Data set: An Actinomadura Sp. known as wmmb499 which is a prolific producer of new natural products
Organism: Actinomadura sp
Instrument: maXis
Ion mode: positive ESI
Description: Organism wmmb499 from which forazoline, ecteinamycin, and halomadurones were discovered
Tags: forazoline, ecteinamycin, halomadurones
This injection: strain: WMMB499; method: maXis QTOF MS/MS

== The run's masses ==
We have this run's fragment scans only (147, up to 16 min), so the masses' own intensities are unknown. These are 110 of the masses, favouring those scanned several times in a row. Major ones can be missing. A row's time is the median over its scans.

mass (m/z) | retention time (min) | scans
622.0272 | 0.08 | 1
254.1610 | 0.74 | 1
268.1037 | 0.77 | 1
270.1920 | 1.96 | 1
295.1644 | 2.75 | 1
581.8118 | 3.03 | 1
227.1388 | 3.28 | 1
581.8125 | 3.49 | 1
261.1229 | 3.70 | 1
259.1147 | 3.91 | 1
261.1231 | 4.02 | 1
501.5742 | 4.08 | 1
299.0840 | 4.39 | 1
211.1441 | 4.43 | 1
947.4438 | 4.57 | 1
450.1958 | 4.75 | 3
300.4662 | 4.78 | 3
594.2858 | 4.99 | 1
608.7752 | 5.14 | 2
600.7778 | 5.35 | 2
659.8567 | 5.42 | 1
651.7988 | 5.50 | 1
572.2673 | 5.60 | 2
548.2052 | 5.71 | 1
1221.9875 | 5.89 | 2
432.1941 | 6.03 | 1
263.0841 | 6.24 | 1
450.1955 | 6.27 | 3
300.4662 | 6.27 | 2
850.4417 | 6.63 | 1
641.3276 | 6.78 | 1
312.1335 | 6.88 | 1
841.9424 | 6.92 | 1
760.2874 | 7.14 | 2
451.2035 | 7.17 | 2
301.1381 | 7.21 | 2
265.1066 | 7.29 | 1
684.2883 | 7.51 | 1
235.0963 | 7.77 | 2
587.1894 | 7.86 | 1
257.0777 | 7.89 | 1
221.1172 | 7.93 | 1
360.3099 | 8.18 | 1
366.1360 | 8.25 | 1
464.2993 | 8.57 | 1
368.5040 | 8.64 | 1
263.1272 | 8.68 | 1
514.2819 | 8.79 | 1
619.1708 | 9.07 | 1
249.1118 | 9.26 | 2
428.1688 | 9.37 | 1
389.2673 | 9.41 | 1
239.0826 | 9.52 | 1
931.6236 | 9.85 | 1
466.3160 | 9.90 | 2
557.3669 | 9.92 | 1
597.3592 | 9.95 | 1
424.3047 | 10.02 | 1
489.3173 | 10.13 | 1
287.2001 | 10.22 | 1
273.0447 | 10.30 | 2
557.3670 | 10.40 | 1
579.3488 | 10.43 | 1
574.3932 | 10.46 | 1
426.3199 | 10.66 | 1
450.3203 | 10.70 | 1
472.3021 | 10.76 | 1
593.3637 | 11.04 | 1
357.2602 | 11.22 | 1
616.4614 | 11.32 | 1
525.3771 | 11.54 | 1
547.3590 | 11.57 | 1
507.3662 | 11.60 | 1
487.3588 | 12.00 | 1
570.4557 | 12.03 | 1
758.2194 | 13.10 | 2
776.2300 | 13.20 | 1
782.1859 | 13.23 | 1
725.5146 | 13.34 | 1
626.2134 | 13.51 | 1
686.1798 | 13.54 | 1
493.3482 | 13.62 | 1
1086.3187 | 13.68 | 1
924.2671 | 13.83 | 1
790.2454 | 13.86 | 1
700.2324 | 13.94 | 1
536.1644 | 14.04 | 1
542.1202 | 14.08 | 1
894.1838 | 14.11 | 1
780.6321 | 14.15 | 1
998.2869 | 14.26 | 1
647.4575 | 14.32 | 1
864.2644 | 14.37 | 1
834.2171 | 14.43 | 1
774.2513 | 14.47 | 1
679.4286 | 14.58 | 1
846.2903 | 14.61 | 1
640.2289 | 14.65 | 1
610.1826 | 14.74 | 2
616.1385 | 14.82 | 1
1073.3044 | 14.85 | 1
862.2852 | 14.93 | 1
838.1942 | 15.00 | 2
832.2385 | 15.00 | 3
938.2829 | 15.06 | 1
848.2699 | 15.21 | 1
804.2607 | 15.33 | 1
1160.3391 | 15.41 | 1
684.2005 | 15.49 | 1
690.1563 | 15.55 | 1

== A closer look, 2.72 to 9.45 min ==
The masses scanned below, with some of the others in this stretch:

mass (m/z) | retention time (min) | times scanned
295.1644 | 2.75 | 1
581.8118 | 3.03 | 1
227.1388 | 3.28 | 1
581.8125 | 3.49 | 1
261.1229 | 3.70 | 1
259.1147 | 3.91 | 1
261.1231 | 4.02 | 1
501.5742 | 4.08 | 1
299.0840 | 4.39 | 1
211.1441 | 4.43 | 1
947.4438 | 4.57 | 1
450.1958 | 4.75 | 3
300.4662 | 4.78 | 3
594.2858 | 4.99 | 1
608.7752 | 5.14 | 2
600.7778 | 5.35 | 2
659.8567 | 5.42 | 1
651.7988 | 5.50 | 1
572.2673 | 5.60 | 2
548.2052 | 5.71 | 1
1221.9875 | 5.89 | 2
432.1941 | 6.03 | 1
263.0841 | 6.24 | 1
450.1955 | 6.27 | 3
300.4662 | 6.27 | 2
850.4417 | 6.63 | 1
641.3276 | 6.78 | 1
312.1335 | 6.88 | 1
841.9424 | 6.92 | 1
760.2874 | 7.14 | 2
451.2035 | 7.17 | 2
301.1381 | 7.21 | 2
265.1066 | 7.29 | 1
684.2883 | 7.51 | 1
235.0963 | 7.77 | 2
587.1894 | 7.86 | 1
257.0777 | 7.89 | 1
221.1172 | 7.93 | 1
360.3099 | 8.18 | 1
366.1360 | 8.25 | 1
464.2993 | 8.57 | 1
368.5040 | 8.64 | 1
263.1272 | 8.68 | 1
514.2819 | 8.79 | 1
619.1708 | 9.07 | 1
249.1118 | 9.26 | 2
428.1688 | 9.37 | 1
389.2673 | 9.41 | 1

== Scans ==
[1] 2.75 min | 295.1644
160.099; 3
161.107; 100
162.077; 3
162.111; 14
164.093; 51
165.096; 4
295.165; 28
Small ions: 164.093 C7H10N5+, 161.107 C10H13N2+.

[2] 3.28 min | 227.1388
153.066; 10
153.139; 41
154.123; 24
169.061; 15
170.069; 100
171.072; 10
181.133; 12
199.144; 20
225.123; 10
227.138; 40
Precursor loses CO to 199.144, CH2O2 to 181.133, C2H2O3 to 153.139. Ranked ion formulas (unconfirmed): C11H19N2O3+ 0.89. If right, neutral C11H18N2O3, [M+H]+. If C11H19N2O3+: fragments: 199.144 C10H19N2O2+, 181.133 C10H17N2O+, 169.061 C7H9N2O3+, 154.123 C9H16NO+, 153.139 C9H17N2+, 153.066 C7H9N2O2+.

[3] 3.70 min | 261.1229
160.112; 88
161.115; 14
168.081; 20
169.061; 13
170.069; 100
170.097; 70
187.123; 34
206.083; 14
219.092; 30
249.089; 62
Precursor loses C2H2O3 to 187.123. Ranked ion formulas (unconfirmed): C14H17N2O3+ 0.88. If right, neutral C14H16N2O3, [M+H]+. If C14H17N2O3+: fragment formulas: 187.123 C12H15N2+, 170.097 C12H12N+, 169.061 C7H9N2O3+, 168.081 C12H10N+, 160.112 C11H14N+.

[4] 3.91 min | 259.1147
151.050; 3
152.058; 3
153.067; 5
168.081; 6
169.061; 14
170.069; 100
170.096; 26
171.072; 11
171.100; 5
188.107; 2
Unassigned.

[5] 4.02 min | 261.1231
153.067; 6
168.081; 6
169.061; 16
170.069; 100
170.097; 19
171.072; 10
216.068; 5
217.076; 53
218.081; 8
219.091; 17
Small ions: 170.097 C12H12N+, 169.061 C7H9N2O3+, 168.081 C12H10N+.

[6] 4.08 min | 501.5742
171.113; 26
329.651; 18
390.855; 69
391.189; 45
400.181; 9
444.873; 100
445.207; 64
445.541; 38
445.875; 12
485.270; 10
Small ions: 171.113 C8H15N2O2+.

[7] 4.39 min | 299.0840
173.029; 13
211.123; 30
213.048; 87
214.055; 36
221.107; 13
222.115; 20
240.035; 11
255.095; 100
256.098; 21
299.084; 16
Ion formula probably C16H15N2O2S+.
Peak assignments:
- 173.029: C10H7NS+•
- 211.123: C14H15N2+ (loss of C2O2S)
- 213.048: C12H9N2S+ (loss of C4H6O2)
- 221.107: C15H13N2+ (loss of CH2O2S)
- 222.115: C15H14N2+•
- 240.035: C13H8N2OS+•
- 255.095: C15H15N2S+ (loss of CO2)
- 299.084: precursor

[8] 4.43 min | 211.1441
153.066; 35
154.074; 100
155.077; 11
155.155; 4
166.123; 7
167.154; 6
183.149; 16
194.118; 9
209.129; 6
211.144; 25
Precursor loses CO to 183.149. Small ions: 167.154 C10H19N2+.

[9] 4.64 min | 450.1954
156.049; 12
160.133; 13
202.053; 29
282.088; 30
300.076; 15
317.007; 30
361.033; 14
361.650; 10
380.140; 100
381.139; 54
Small ions: 160.133 C8H18NO2+.

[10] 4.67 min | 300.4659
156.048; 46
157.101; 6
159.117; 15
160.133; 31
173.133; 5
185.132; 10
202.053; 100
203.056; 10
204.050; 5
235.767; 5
Not annotated.

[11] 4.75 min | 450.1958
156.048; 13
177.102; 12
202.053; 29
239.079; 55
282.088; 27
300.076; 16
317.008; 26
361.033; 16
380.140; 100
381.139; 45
No annotation.

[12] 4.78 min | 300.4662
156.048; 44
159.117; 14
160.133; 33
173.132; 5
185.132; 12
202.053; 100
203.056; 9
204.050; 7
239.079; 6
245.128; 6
Unknown.

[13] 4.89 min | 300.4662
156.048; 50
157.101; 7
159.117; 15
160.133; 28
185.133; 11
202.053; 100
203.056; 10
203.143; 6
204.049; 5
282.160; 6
Not annotated.

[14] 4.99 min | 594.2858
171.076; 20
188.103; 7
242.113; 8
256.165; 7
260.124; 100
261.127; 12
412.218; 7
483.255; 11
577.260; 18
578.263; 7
Precursor loses NH3 to 577.260. Ranked ion formulas (unconfirmed): C25H44N3O13+ 0.59. If C25H44N3O13+: fragment formulas: 577.260 C25H41N2O13+, 483.255 C20H39N2O11+, 412.218 C17H34NO10+, 260.124 C10H18N3O5+, 256.165 C12H22N3O3+, 242.113 C10H16N3O4+, 188.103 C7H14N3O3+, 171.076 C7H11N2O3+.

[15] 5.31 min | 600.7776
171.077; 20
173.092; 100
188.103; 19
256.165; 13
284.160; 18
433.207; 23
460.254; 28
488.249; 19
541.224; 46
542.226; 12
Small ions: 173.092 C7H13N2O3+, 171.077 C7H11N2O3+.

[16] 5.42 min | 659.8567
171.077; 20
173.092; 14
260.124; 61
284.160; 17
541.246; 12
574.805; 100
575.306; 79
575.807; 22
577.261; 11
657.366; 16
Small ions: 173.092 C7H13N2O3+, 171.077 C7H11N2O3+.

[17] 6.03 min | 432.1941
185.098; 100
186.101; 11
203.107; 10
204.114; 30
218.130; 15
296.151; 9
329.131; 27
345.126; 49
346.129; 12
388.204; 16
Ion formula probably C22H30N3O4S+.
Peak assignments:
- 203.107: C13H15O2+
- 204.114: C13H16O2+•
- 218.130: C14H18O2+•
- 329.131: C18H21N2O2S+
- 345.126: C18H21N2O3S+ (loss of C4H9NO)
- 388.204: C21H30N3O2S+ (loss of CO2)

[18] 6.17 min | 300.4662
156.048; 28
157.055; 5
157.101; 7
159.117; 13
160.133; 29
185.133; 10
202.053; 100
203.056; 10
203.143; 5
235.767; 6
No confident match or formula.

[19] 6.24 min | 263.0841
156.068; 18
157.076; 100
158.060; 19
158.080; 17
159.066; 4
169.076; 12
C13H15N2O2S+; most likely C13H14N2O2S as [M+H]+. No structure assigned.
Possible structures for C13H14N2O2S [M+H]+ (probability):
- COc1cc(-c2ccccn2)nc(CO)c1SC (0.22)
- none of these (0.78)
Peak assignments:
- 156.068: C10H8N2+•
- 157.076: C10H9N2+
- 158.060: C10H8NO+
- 169.076: C11H9N2+ (loss of C2H6O2S)

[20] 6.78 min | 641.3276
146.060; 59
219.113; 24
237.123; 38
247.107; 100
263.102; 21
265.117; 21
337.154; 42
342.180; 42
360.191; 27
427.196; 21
Unknown.

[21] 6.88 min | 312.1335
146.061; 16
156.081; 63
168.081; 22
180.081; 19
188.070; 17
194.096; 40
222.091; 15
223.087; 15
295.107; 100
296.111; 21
C17H18N3O3+; most likely C17H17N3O3 as [M+H]+. No structure assigned.
Peak assignments:
- 146.061: C9H8NO+
- 156.081: C11H10N+
- 168.081: C12H10N+
- 180.081: C13H10N+
- 188.070: C11H10NO2+
- 194.096: C14H12N+
- 222.091: C15H12NO+ (loss of C2H6N2O2)
- 223.087: C14H11N2O+ (loss of C3H7NO2)
- 295.107: C17H15N2O3+ (loss of NH3)

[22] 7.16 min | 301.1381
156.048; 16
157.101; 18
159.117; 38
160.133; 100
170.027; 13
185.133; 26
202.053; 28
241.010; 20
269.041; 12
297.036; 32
Small ions: 160.133 C8H18NO2+, 159.117 C12H15+, 157.101 C12H13+.

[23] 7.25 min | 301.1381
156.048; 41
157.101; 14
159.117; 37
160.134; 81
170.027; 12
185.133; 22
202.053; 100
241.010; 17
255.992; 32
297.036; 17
Small ions: 159.117 C12H15+, 157.101 C12H13+.

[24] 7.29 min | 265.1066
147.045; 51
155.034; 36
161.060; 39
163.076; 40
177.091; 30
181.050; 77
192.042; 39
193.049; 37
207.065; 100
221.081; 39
Ion formula probably C14H17O5+.
Peak assignments:
- 147.045: C9H7O2+
- 155.034: C7H7O4+
- 161.060: C10H9O2+
- 163.076: C10H11O2+
- 177.091: C11H13O2+ (loss of C3H4O3)
- 181.050: C9H9O4+ (loss of C5H8O)
- 192.042: C10H8O4+•
- 193.049: C10H9O4+ (loss of C4H8O)
- 207.065: C11H11O4+ (loss of C3H6O)
- 221.081: C12H13O4+ (loss of C2H4O)

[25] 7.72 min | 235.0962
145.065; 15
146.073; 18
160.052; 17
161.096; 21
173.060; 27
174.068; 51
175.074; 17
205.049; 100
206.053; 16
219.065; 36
C13H15O4+; most likely C13H14O4 as [M+H]+. No structure assigned.
Peak assignments:
- 145.065: C10H9O+ (loss of C3H6O3)
- 146.073: C10H10O+•
- 160.052: C10H8O2+•
- 161.096: C11H13O+ (loss of C2H2O3)
- 173.060: C11H9O2+ (loss of C2H6O2)
- 174.068: C11H10O2+•
- 175.074: C11H11O2+ (loss of C2H4O2)
- 205.049: C11H9O4+ (loss of C2H6)
- 219.065: C12H11O4+ (loss of CH4)

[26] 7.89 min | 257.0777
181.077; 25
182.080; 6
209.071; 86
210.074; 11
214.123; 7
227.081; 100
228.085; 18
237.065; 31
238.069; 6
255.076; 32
The ion is C13H14NaO4+. This ion alone may not settle the call. Some main peaks are unassigned, so the spectrum may be mixed.

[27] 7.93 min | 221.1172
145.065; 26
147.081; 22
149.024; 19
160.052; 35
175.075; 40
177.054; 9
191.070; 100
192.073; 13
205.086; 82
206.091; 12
Precursor loses C2H6O to 175.075. Ranked ion formulas (unconfirmed): C13H17O3+ 0.49.

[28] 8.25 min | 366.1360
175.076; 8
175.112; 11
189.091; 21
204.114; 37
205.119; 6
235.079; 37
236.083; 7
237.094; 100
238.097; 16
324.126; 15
Ion formula probably C18H24NO5S+.
Peak assignments:
- 175.076: C11H11O2+
- 175.112: C12H15O+
- 189.091: C12H13O2+
- 204.114: C13H16O2+•
- 235.079: C13H15O2S+
- 237.094: C13H17O2S+
- 324.126: C16H22NO4S+ (loss of C2H2O)

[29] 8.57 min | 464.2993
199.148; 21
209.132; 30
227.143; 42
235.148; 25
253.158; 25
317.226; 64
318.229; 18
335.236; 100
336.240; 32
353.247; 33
C26H42NO6+; most likely C26H41NO6 as [M+H]+. No structure assigned. Class: Steroids and steroid derivatives.
Possible structures for C26H41NO6 [M+H]+ (probability):
- 7-oxo-glycodeoxycholate, CC(CCC(=O)NCC(=O)O)C1CCC2C3C(=O)CC4CC(O)CCC4(C)C3CC(O)C12C (0.49)
- none of these (0.51)
Peak assignments:
- 199.148: C15H19+
- 209.132: C16H17+
- 227.143: C16H19O+
- 235.148: C18H19+
- 253.158: C18H21O+
- 317.226: C24H29+
- 335.236: C24H31O+
- 353.247: C24H33O2+

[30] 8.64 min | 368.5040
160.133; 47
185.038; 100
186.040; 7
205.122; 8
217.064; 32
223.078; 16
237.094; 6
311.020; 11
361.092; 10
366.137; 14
Small ions: 160.133 C8H18NO2+.

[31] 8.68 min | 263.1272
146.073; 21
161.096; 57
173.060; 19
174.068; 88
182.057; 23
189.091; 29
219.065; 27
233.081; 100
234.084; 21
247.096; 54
C15H19O4+; most likely C15H18O4 as [M+H]+. No structure assigned.
Peak assignments:
- 146.073: C10H10O+•
- 161.096: C11H13O+
- 173.060: C11H9O2+ (loss of C4H10O2)
- 174.068: C11H10O2+•
- 182.057: C9H10O4+•
- 189.091: C12H13O2+ (loss of C3H6O2)
- 219.065: C12H11O4+ (loss of C3H8)
- 233.081: C13H13O4+ (loss of C2H6)
- 247.096: C14H15O4+ (loss of CH4)

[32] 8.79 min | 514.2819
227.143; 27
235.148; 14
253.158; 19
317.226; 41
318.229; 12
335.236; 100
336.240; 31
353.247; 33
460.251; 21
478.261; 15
[M+H]+ of C26H43NO7S; best candidate, uncertain: 7-oxo-taurodeoxycholate, CC(CCC(=O)NCCS(=O)(=O)O)C1CCC2C3C(=O)CC4CC(O)CCC4(C)C3CC(O)C12C. Class: Steroids and steroid derivatives.
Possible structures for C26H43NO7S [M+H]+ (probability):
- 7-oxo-taurodeoxycholate, CC(CCC(=O)NCCS(=O)(=O)O)C1CCC2C3C(=O)CC4CC(O)CCC4(C)C3CC(O)C12C (0.69)
- none of these (0.31)
Peak assignments:
- 227.143: C16H19O+
- 235.148: C18H19+
- 253.158: C18H21O+
- 317.226: C24H29+
- 335.236: C24H31O+
- 353.247: C24H33O2+
- 460.251: C26H38NO4S+ (loss of 3 H2O)
- 478.261: C26H40NO5S+ (loss of 2 H2O)

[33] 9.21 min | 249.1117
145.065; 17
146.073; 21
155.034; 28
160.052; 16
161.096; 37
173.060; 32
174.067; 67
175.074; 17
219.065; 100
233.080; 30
C14H17O4+; most likely C14H16O4 as [M+H]+. No structure assigned.
Peak assignments:
- 145.065: C10H9O+
- 146.073: C10H10O+•
- 155.034: C7H7O4+ (loss of C7H10)
- 160.052: C10H8O2+•
- 161.096: C11H13O+ (loss of C3H4O3)
- 173.060: C11H9O2+ (loss of C3H8O2)
- 174.067: C11H10O2+•
- 219.065: C12H11O4+ (loss of C2H6)
- 233.080: C13H13O4+ (loss of CH4)

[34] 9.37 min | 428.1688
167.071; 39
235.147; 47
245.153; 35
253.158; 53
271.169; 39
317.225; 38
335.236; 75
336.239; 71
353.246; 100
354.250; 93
Unknown.

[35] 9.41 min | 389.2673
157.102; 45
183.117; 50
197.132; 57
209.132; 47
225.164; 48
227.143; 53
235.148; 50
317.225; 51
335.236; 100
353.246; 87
[M+H-H2O]+ of C24H38O5; best candidate, uncertain: 7-Ketodeoxycholic acid, CC(CCC(=O)O)C1CCC2C3C(=O)CC4CC(O)CCC4(C)C3CC(O)C12C. Class: Steroids and steroid derivatives.
Possible structures (probability):
- 7-Ketodeoxycholic acid, CC(CCC(=O)O)C1CCC2C3C(=O)CC4CC(O)CCC4(C)C3CC(O)C12C as [M+H-H2O]+ (0.69)
- 3,12-Diketocholanic acid, CC(CCC(=O)O)C1CCC2C3CCC4CC(=O)CCC4(C)C3CC(=O)C12C as [M+H]+ (0.07)
- none of these (0.24)
Peak assignments:
- 157.102: C12H13+
- 183.117: C14H15+
- 197.132: C15H17+
- 209.132: C16H17+
- 225.164: C17H21+
- 227.143: C16H19O+
- 317.225: C24H29+
- 335.236: C24H31O+ (loss of 3 H2O)

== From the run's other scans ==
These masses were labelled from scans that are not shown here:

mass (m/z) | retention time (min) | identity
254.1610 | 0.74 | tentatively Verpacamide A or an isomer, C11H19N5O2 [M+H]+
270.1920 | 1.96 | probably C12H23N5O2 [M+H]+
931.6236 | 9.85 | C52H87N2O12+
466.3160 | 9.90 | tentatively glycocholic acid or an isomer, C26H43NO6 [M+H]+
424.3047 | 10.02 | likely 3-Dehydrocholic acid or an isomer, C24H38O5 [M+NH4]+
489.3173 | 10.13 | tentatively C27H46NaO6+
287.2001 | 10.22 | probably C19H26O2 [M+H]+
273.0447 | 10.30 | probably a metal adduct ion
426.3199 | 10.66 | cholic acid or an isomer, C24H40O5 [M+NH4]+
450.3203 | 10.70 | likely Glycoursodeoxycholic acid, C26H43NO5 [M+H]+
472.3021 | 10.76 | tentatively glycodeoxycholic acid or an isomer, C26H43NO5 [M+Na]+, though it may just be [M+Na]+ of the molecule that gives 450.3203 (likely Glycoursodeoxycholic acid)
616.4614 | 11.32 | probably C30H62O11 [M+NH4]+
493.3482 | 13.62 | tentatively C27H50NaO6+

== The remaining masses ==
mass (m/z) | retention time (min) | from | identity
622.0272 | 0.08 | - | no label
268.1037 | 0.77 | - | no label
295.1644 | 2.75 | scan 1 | no label
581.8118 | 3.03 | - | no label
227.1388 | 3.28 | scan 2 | no label
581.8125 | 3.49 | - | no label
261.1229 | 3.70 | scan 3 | no label
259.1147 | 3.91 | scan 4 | no label
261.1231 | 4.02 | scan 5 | no label
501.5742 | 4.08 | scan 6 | no label
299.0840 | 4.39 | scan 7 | tentatively C16H15N2O2S+
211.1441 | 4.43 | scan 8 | no label
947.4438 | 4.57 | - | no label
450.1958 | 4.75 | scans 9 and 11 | no label
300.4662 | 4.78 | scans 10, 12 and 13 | no label
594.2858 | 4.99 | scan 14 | no label
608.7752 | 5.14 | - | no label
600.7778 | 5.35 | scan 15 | no label
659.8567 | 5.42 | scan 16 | no label
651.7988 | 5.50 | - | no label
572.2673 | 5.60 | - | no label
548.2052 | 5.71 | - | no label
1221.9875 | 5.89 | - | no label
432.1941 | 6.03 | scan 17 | tentatively C22H30N3O4S+
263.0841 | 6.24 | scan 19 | probably C13H14N2O2S [M+H]+
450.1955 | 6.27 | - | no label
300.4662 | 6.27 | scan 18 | no label
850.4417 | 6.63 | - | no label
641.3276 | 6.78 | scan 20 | no label
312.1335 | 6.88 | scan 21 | probably C17H17N3O3 [M+H]+
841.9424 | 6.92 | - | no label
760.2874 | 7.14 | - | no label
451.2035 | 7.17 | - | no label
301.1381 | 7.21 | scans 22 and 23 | no label
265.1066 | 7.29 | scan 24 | tentatively C14H17O5+
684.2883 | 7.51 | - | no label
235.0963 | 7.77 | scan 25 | probably C13H14O4 [M+H]+
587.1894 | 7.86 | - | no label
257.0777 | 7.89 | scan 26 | probably C13H14NaO4+ (the spectrum may be mixed)
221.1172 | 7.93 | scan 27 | no label
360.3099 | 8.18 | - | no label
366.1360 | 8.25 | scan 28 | tentatively C18H24NO5S+
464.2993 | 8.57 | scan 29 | probably C26H41NO6 [M+H]+
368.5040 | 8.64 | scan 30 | no label
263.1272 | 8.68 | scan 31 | probably C15H18O4 [M+H]+
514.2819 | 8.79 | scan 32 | tentatively 7-oxo-taurodeoxycholate, C26H43NO7S [M+H]+
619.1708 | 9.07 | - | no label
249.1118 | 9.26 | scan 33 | probably C14H16O4 [M+H]+
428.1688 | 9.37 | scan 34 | no label
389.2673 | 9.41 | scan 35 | tentatively 7-Ketodeoxycholic acid, C24H38O5 [M+H-H2O]+
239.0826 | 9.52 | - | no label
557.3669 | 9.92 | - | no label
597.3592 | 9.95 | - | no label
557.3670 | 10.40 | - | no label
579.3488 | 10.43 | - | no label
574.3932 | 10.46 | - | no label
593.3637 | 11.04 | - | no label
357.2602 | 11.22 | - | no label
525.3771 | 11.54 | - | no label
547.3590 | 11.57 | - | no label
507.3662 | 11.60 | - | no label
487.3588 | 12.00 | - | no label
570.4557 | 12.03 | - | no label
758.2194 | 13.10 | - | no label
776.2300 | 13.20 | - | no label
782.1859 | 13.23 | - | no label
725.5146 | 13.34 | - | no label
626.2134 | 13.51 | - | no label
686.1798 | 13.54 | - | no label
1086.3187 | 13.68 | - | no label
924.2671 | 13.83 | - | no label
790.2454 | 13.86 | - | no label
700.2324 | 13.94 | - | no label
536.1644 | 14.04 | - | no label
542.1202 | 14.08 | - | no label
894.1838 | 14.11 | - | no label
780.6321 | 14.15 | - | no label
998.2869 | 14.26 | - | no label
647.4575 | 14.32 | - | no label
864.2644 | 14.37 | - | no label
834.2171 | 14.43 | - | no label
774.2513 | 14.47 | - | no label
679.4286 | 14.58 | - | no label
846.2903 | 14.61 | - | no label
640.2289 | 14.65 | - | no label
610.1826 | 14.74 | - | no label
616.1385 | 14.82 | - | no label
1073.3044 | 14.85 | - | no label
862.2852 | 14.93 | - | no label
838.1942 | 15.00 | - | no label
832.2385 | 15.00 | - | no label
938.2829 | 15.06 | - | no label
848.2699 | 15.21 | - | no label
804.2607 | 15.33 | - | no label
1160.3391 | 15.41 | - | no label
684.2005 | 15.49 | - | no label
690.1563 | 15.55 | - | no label